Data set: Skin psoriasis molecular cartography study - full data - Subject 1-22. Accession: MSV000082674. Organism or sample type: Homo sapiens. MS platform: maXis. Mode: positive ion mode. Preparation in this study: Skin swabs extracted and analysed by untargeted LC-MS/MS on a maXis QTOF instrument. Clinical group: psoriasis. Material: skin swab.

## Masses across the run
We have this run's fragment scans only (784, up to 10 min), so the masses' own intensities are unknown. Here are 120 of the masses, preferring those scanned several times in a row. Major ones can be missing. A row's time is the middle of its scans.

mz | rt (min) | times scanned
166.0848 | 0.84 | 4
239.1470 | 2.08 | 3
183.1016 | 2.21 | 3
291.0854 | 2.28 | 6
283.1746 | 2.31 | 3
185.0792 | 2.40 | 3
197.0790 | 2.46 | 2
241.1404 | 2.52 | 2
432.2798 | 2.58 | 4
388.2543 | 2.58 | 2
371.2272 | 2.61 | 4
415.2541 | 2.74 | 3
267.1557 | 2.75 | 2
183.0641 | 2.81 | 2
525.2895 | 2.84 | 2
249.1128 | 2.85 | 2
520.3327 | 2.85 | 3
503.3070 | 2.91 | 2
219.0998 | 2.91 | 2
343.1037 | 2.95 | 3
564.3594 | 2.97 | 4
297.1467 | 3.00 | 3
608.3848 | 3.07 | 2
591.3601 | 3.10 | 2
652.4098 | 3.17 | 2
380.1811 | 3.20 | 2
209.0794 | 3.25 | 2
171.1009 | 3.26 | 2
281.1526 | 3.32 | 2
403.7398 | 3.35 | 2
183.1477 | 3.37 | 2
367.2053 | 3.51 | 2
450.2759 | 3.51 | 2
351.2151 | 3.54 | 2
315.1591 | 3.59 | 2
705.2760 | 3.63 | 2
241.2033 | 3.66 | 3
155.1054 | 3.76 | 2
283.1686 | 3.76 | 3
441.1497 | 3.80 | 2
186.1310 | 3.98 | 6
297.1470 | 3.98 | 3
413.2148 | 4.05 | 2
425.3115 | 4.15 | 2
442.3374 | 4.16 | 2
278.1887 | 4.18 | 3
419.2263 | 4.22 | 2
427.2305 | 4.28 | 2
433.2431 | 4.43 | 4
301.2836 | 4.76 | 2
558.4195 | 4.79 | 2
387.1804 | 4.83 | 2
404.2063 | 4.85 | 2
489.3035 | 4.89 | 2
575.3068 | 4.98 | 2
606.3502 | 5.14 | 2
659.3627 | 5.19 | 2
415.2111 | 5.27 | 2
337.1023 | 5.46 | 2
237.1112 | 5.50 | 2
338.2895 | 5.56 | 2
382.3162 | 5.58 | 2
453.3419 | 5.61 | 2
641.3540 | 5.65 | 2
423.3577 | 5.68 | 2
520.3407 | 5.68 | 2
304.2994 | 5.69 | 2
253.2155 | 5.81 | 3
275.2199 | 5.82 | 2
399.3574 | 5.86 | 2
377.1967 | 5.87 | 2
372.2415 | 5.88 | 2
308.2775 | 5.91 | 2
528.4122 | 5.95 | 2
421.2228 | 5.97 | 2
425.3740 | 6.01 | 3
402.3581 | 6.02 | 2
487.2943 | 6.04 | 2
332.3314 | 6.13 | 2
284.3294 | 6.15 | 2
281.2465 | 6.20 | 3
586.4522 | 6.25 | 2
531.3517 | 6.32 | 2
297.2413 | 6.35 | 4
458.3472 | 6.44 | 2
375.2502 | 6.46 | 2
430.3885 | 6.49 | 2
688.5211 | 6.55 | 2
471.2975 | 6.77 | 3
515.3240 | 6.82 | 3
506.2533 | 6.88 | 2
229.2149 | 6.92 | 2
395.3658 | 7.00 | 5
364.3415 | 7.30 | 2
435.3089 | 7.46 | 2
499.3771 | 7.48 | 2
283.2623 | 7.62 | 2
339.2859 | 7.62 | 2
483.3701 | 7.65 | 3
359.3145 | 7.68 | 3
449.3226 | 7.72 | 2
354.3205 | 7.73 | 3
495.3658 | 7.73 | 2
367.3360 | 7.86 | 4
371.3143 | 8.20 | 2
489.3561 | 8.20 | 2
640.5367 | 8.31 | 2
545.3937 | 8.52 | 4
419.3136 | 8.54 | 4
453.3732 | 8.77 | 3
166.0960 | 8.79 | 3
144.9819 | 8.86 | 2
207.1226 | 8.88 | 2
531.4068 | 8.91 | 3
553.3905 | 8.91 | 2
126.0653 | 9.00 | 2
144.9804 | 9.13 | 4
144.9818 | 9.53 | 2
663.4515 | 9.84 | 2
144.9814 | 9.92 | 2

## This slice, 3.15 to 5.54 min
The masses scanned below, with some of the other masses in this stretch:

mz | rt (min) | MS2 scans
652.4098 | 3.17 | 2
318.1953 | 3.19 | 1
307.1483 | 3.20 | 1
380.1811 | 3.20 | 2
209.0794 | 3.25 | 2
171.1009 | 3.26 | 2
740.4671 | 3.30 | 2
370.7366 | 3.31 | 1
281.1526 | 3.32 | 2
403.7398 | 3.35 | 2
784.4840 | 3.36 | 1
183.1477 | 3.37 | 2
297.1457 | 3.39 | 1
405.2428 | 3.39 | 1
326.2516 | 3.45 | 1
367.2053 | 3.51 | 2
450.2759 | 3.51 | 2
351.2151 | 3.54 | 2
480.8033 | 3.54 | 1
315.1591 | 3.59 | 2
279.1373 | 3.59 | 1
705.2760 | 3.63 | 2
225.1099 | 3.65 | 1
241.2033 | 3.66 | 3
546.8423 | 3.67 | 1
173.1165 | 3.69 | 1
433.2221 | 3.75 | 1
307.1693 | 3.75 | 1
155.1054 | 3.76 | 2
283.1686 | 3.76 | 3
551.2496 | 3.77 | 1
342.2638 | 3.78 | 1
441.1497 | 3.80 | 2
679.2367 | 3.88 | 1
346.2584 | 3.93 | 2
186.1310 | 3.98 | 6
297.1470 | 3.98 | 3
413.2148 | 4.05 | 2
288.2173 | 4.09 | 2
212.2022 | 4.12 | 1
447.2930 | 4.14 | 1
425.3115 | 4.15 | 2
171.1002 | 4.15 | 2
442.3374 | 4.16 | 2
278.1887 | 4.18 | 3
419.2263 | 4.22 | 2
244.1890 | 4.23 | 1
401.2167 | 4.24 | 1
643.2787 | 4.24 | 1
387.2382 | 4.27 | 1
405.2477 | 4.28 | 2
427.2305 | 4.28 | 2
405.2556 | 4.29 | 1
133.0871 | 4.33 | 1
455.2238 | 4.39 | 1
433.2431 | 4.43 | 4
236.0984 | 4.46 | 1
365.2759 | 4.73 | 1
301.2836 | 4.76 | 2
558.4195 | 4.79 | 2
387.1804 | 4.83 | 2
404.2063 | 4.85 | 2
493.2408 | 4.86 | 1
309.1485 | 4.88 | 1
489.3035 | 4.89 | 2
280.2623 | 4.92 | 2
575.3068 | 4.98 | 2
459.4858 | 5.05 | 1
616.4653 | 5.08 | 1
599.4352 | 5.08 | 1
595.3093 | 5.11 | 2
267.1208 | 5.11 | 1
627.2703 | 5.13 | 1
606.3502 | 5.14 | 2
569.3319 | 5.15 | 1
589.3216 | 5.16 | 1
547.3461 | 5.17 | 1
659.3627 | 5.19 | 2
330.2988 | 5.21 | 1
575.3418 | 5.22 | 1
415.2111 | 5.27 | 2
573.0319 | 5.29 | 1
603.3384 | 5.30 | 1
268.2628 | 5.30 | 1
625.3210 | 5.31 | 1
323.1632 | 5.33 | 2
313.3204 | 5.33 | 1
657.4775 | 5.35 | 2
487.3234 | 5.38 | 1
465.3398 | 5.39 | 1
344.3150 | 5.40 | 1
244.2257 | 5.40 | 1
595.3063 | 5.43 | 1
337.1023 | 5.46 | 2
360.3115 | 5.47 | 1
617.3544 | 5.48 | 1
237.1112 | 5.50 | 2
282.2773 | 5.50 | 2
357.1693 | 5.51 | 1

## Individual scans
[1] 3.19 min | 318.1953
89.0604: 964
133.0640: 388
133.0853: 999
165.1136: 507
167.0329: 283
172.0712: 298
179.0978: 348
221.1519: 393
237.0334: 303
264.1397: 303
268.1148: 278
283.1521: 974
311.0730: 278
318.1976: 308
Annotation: Low-mass fragments fit 89.0604 C4H9O2+.

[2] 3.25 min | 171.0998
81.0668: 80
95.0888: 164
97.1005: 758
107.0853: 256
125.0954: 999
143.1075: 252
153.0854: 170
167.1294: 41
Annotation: Ion C9H15O3+, likely [M+H]+ of C9H14O3; structure open. Confidence 0.85.
Candidates for C9H14O3 [M+H]+, with the chance of each:
3-butyl-5-hydroxy-5-methylfuran-2-one, CCCCC1=CC(C)(O)OC1=O 12%
4-butyl-3-hydroxy-2-methyl-2H-furan-5-one, CCCCC1=C(O)C(C)OC1=O 4%
5-pentanoyloxolan-2-one, CCCCC(=O)C1CCC(=O)O1 4%
other 80%
Peak formulas, by exact mass:
m/z 97.1005 C7H13+ loss of C2H2O3
m/z 107.0853 C8H11+ loss of CH2O2 + H2O
m/z 125.0954 C8H13O+ loss of CH2O2
m/z 143.1075 C8H15O2+ loss of CO

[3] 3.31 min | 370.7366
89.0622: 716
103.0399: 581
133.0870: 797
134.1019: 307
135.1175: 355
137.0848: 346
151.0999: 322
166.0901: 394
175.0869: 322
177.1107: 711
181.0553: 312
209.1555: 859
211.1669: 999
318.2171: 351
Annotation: Low-mass fragments fit 135.1175 C10H15+.

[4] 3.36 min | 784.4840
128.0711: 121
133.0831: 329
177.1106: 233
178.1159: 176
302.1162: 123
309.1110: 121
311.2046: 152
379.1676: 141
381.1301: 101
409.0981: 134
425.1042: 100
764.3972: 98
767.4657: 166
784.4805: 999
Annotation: Low-mass fragments fit 128.0711 C6H10NO2+.

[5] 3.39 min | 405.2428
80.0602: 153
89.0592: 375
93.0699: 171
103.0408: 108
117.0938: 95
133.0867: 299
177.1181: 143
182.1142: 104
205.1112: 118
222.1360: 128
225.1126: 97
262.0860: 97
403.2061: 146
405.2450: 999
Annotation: Tentative composition C18H38NaO8+. Another ion of the same compound would help confirm this.

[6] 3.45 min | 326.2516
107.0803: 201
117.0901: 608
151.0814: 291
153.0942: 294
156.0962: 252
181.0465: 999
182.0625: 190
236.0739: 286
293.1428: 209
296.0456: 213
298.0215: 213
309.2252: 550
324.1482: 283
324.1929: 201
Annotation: Tentative composition C15H36NO6+. A better scan would help confirm this.

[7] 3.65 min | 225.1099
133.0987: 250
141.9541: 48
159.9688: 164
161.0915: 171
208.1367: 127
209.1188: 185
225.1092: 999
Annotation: The ion is C10H18NaO4+. Another ion of the same compound would help confirm this.

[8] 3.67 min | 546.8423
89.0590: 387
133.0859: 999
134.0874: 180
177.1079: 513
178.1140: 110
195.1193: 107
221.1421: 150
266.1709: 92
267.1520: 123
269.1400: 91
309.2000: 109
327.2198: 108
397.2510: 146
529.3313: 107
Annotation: Low-mass fragments fit 89.0590 C4H9O2+.

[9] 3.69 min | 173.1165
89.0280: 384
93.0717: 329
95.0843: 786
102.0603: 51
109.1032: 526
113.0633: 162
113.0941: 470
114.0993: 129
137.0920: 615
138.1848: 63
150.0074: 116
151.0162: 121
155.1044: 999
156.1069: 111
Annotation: Tentative composition C9H17O3+. A better scan would help confirm this.

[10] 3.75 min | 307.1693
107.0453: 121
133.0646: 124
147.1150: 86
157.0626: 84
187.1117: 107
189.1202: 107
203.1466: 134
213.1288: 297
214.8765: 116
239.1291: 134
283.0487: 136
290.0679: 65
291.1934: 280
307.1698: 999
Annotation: The ion is C21H23O2+. A better scan would help confirm this.

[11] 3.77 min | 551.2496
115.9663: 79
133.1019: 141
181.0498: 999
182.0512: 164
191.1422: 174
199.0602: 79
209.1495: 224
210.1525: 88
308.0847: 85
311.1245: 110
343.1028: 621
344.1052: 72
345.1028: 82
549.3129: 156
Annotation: Tentative composition C28H39O11+. Confidence 0.60.
Peak formulas, by exact mass:
m/z 133.1019 C10H13+
m/z 181.0498 C9H9O4+
m/z 191.1422 C13H19O+
m/z 199.0602 C9H11O5+
m/z 343.1028 C15H19O9+

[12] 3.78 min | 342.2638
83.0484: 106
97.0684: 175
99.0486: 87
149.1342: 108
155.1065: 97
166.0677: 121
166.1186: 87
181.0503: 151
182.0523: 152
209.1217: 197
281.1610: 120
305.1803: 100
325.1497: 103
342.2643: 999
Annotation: Tentative composition C19H36NO4+. A better scan would help confirm this.

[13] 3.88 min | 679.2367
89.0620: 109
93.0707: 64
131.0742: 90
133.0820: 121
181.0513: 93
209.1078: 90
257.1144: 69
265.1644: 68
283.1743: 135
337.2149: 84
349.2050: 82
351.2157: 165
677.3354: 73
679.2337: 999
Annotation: Tentative composition C34H40NaO13+. Another ion of the same compound would help confirm this. Confidence 0.73.
Peak formulas, by exact mass:
m/z 93.0707 C7H9+
m/z 257.1144 C14H18NaO3+
m/z 265.1644 C12H25O6+
m/z 283.1743 C12H27O7+
m/z 679.2337 C34H40NaO13+ (precursor)

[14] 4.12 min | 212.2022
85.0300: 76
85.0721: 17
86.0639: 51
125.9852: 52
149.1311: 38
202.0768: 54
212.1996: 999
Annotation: Tentative composition C13H26NO+. A better scan would help confirm this.

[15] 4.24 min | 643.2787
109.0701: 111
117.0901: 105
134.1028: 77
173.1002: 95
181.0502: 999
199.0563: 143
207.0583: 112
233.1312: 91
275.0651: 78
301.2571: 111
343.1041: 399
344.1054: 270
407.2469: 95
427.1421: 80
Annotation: Ion C34H43O12+, likely [M+H]+ of C34H42O12; structure open. A better scan would help confirm this. Confidence 0.84.
Candidates for C34H42O12 [M+H]+, with the chance of each:
COc1cc(C(=O)OCC2OC(OC(CCCCc3ccc(O)cc3)CCc3ccc(O)cc3)C(O)C(O)C2O)cc(OC)c1O (in silico) 11%
other 89%
Peak formulas, by exact mass:
m/z 117.0901 C6H13O2+
m/z 181.0502 C9H9O4+
m/z 233.1312 C18H17+
m/z 343.1041 C15H19O9+
m/z 344.1054 C22H16O4+•

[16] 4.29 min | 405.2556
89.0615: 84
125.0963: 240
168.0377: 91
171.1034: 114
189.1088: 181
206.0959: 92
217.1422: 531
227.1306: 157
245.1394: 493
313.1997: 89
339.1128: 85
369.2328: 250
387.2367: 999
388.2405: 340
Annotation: Tentative composition C26H33N2O2+. A better scan would help confirm this. Some main peaks are unassigned, so the spectrum may be mixed.

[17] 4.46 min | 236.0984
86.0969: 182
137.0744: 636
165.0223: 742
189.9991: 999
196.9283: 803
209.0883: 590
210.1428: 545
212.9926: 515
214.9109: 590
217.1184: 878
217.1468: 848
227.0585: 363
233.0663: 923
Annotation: Neutral losses: HCN to 209.0883.

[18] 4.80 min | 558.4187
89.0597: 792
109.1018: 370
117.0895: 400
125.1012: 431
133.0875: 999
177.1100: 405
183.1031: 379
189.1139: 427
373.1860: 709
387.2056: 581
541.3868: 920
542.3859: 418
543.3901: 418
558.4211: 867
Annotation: Tentative composition C27H60NO10+. A better scan would help confirm this.

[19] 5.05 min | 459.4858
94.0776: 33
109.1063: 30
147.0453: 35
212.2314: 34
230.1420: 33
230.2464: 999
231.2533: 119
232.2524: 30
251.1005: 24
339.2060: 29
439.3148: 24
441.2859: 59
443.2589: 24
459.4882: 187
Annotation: Tentative composition C28H63N2O2+. A better scan would help confirm this. Confidence 0.75.
Peak formulas, by exact mass:
m/z 230.2464 C14H32NO+
m/z 459.4882 C28H63N2O2+ (precursor)

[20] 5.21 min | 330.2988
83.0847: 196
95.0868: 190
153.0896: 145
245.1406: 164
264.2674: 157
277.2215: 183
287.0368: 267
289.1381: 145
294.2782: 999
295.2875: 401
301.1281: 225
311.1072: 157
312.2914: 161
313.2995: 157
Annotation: Tentative composition C19H40NO3+. Confidence 0.84.
Candidates for C19H39NO3 [M+H]+, with the chance of each:
3,4-dihydroxy-N-pentadecylbutanamide, CCCCCCCCCCCCCCCNC(=O)CC(O)CO 15%
CCCCCCCCCCCCCCC(O)CC(=O)NCCO (in silico) 3%
other 82%
Peak formulas, by exact mass:
m/z 83.0847 C6H11+
m/z 153.0896 C9H13O2+
m/z 264.2674 C18H34N+
m/z 294.2782 C19H36NO+ loss of 2 H2O
m/z 312.2914 C19H38NO2+ loss of H2O

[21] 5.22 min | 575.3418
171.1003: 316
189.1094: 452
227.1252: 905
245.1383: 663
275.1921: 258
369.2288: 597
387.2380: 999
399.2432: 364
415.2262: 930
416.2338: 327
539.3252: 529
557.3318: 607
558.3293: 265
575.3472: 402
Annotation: The ion is C29H51O11+. A better scan would help confirm this.

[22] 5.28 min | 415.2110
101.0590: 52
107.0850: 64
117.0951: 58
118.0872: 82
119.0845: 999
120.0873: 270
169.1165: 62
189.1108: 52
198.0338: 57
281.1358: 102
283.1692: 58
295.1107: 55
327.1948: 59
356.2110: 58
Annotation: Tentative composition C24H31O6+. Confidence 0.87.
Peak formulas, by exact mass:
m/z 101.0590 C5H9O2+
m/z 107.0850 C8H11+
m/z 119.0845 C9H11+
m/z 189.1108 C9H17O4+
m/z 283.1692 C19H23O2+
m/z 327.1948 C21H27O3+ loss of C3H4O3

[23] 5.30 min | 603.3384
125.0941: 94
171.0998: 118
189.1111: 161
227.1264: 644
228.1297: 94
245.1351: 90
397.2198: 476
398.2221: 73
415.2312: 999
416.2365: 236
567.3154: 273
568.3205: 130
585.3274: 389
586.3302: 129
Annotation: Tentative composition C30H51O12+.
Peak formulas, by exact mass:
m/z 189.1111 C9H17O4+
m/z 227.1264 C12H19O4+
m/z 397.2198 C21H33O7+
m/z 415.2312 C21H35O8+
m/z 567.3154 C30H47O10+ loss of 2 H2O
m/z 585.3274 C30H49O11+ loss of H2O

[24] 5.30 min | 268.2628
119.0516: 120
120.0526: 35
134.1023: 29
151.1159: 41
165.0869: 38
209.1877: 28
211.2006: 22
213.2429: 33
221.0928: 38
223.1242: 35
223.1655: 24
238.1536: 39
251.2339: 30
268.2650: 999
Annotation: Tentative composition C17H34NO+. A better scan would help confirm this.

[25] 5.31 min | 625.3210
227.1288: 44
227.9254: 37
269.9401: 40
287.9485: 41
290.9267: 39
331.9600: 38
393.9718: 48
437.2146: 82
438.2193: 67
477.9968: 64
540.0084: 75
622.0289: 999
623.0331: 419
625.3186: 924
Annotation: Tentative composition C30H50NaO12+. A better scan would help confirm this. Some main peaks are unassigned, so the spectrum may be mixed.

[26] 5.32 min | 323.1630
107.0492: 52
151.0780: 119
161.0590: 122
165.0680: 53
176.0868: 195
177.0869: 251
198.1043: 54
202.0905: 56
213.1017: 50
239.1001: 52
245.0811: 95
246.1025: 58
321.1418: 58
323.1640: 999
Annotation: Tentative composition C21H23O3+. A better scan would help confirm this.

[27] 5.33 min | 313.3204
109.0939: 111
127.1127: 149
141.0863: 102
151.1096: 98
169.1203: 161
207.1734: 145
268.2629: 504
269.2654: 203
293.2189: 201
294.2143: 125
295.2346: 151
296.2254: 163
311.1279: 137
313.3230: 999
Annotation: The ion is C19H41N2O+. A better scan would help confirm this.

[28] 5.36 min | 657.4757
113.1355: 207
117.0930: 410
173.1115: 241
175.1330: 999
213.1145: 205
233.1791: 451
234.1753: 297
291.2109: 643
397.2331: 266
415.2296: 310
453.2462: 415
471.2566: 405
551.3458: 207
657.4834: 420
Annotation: Tentative composition C33H69O12+. A better scan would help confirm this. Some main peaks are unassigned, so the spectrum may be mixed.

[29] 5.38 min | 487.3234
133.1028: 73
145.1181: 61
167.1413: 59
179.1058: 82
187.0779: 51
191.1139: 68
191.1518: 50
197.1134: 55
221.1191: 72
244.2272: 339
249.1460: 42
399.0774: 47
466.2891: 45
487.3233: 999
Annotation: Tentative composition C24H48NaO8+. Another ion of the same compound would help confirm this.

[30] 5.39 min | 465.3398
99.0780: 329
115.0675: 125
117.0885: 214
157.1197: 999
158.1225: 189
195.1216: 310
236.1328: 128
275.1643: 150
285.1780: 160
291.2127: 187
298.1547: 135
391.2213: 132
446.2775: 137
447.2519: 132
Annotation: Tentative composition C24H49O8+. A better scan would help confirm this. Some main peaks are unassigned, so the spectrum may be mixed.

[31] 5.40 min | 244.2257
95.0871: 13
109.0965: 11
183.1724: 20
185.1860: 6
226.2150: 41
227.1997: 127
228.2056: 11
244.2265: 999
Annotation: Tentatively N-lauroylethanolamine, CCCCCCCCCCCC(=O)NCCO or a related isomer (C14H29NO2, [M+H]+). Confidence 0.50. Class: Organonitrogen compounds.
Peak formulas, by exact mass:
m/z 226.2150 C14H28NO+ loss of H2O
m/z 227.1997 C14H27O2+ loss of NH3
m/z 244.2265 C14H30NO2+ (precursor)

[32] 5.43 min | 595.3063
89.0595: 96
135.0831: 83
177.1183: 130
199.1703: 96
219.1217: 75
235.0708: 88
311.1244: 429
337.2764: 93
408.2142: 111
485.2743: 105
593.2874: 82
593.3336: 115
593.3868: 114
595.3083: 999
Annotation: Low-mass fragments fit 89.0595 C4H9O2+.

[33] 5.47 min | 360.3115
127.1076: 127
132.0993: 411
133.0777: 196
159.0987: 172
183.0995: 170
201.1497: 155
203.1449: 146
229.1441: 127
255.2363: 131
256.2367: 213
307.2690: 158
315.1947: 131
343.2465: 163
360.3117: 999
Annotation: The ion is C20H42NO4+. A better scan would help confirm this. Some main peaks are unassigned, so the spectrum may be mixed.

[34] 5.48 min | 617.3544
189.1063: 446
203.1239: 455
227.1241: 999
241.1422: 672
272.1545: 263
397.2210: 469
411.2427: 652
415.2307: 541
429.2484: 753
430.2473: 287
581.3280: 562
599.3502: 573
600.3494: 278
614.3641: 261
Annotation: The ion is C31H53O12+. A better scan would help confirm this.

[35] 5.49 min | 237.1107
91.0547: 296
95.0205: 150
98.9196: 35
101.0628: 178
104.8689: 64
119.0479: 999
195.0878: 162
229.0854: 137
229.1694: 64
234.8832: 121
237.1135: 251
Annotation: The ion is C13H17O4+. A better scan would help confirm this. Confidence 0.96.
Candidates for C13H18O5 [M+H-H2O]+, with the chance of each:
[3-hydroxy-2,2-bis(hydroxymethyl)propyl] 4-methylbenzoate, Cc1ccc(C(=O)OCC(CO)(CO)CO)cc1 10%
other 90%
Peak formulas, by exact mass:
m/z 91.0547 C7H7+
m/z 119.0479 C8H7O+
m/z 237.1135 C13H17O4+ (precursor)

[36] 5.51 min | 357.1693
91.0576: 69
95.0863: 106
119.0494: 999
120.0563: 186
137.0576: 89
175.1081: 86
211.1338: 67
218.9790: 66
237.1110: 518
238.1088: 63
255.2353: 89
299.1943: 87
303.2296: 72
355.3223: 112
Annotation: Tentative composition C21H25O5+. A better scan would help confirm this. Confidence 0.72.
Peak formulas, by exact mass:
m/z 95.0863 C7H11+
m/z 119.0494 C8H7O+
m/z 120.0563 C8H8O+•
m/z 211.1338 C12H19O3+
m/z 237.1110 C13H17O4+

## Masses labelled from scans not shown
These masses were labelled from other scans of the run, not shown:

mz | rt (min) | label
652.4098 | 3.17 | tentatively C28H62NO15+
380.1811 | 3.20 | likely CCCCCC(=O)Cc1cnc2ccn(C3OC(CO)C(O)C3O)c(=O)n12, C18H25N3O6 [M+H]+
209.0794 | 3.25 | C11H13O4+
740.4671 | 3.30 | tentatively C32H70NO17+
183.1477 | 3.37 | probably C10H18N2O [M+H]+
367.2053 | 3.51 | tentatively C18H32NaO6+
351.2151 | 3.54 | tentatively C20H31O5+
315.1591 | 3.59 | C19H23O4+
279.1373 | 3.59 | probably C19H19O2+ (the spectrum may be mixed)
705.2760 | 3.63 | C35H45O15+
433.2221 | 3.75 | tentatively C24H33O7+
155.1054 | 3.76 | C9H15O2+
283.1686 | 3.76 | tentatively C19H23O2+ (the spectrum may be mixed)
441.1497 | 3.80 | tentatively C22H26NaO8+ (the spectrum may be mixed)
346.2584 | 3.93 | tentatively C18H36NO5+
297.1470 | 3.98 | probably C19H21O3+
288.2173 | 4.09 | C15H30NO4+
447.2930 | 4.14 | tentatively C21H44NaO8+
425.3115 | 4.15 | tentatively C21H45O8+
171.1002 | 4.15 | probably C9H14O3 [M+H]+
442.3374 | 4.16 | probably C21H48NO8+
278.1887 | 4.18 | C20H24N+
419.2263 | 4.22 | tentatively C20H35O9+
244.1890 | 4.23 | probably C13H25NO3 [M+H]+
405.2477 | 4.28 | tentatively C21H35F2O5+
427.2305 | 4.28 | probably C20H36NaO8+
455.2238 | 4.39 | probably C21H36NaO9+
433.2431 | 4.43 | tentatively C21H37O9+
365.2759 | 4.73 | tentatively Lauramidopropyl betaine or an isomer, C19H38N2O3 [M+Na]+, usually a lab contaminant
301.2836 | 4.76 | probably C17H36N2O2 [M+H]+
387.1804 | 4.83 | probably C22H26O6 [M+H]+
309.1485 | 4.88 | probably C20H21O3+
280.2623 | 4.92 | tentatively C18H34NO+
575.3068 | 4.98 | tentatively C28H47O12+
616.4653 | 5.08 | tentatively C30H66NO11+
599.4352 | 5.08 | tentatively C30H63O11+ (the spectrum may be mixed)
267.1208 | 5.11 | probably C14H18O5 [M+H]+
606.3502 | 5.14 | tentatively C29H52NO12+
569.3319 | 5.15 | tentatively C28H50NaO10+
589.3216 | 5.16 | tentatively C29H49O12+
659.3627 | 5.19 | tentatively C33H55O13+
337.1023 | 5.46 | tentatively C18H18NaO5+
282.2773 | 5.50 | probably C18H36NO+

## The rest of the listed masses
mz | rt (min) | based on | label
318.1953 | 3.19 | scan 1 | unknown
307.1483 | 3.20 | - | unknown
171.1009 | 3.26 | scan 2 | probably C9H14O3 [M+H]+
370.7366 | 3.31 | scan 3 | unknown
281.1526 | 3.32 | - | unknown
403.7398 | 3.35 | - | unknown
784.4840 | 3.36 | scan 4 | unknown
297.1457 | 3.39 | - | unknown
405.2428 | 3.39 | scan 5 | tentatively C18H38NaO8+
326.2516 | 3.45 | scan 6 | tentatively C15H36NO6+
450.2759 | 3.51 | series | probably an ethoxylated polymer, one of a series 44.026 Da apart in neutral mass
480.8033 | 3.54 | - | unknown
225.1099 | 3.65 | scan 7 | probably C10H18NaO4+
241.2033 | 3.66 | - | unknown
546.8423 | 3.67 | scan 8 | unknown
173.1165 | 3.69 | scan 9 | tentatively C9H17O3+
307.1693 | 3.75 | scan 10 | probably C21H23O2+
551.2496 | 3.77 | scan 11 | tentatively C28H39O11+
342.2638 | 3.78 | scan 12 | tentatively C19H36NO4+
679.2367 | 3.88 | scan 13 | tentatively C34H40NaO13+
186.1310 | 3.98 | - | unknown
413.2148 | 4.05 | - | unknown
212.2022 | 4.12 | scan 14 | tentatively C13H26NO+
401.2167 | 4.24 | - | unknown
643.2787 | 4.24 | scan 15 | probably C34H42O12 [M+H]+
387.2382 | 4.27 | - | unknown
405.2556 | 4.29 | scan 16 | tentatively C26H33N2O2+ (the spectrum may be mixed)
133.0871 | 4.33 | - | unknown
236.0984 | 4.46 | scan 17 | unknown
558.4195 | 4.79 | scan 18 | tentatively C27H60NO10+
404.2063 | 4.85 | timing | probably [M+NH4]+ of the molecule that gives 387.1804 (C22H26O6)
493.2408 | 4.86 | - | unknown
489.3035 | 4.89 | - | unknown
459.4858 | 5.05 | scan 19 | tentatively C28H63N2O2+
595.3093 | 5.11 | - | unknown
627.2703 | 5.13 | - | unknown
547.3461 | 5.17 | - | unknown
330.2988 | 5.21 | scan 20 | tentatively C19H40NO3+
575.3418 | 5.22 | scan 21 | probably C29H51O11+
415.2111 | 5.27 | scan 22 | tentatively C24H31O6+
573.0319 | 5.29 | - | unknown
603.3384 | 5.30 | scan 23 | tentatively C30H51O12+
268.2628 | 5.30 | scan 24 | tentatively C17H34NO+
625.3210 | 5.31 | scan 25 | tentatively C30H50NaO12+ (the spectrum may be mixed)
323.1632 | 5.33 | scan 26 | tentatively C21H23O3+
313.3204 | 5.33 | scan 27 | probably C19H41N2O+
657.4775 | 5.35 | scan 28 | tentatively C33H69O12+ (the spectrum may be mixed)
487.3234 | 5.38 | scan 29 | tentatively C24H48NaO8+
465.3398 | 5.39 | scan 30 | tentatively C24H49O8+ (the spectrum may be mixed)
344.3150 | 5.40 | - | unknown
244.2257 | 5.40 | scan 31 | tentatively N-lauroylethanolamine or an isomer, C14H29NO2 [M+H]+
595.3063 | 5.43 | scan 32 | unknown
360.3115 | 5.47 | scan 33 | probably C20H42NO4+ (the spectrum may be mixed)
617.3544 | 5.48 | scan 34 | probably C31H53O12+
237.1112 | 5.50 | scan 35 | probably C13H17O4+
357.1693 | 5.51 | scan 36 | tentatively C21H25O5+

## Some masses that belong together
- At 4.83 min, 2 masses probably come from one molecule, C22H26O6: 387.1804 [M+H]+ and 404.2063 [M+NH4]+.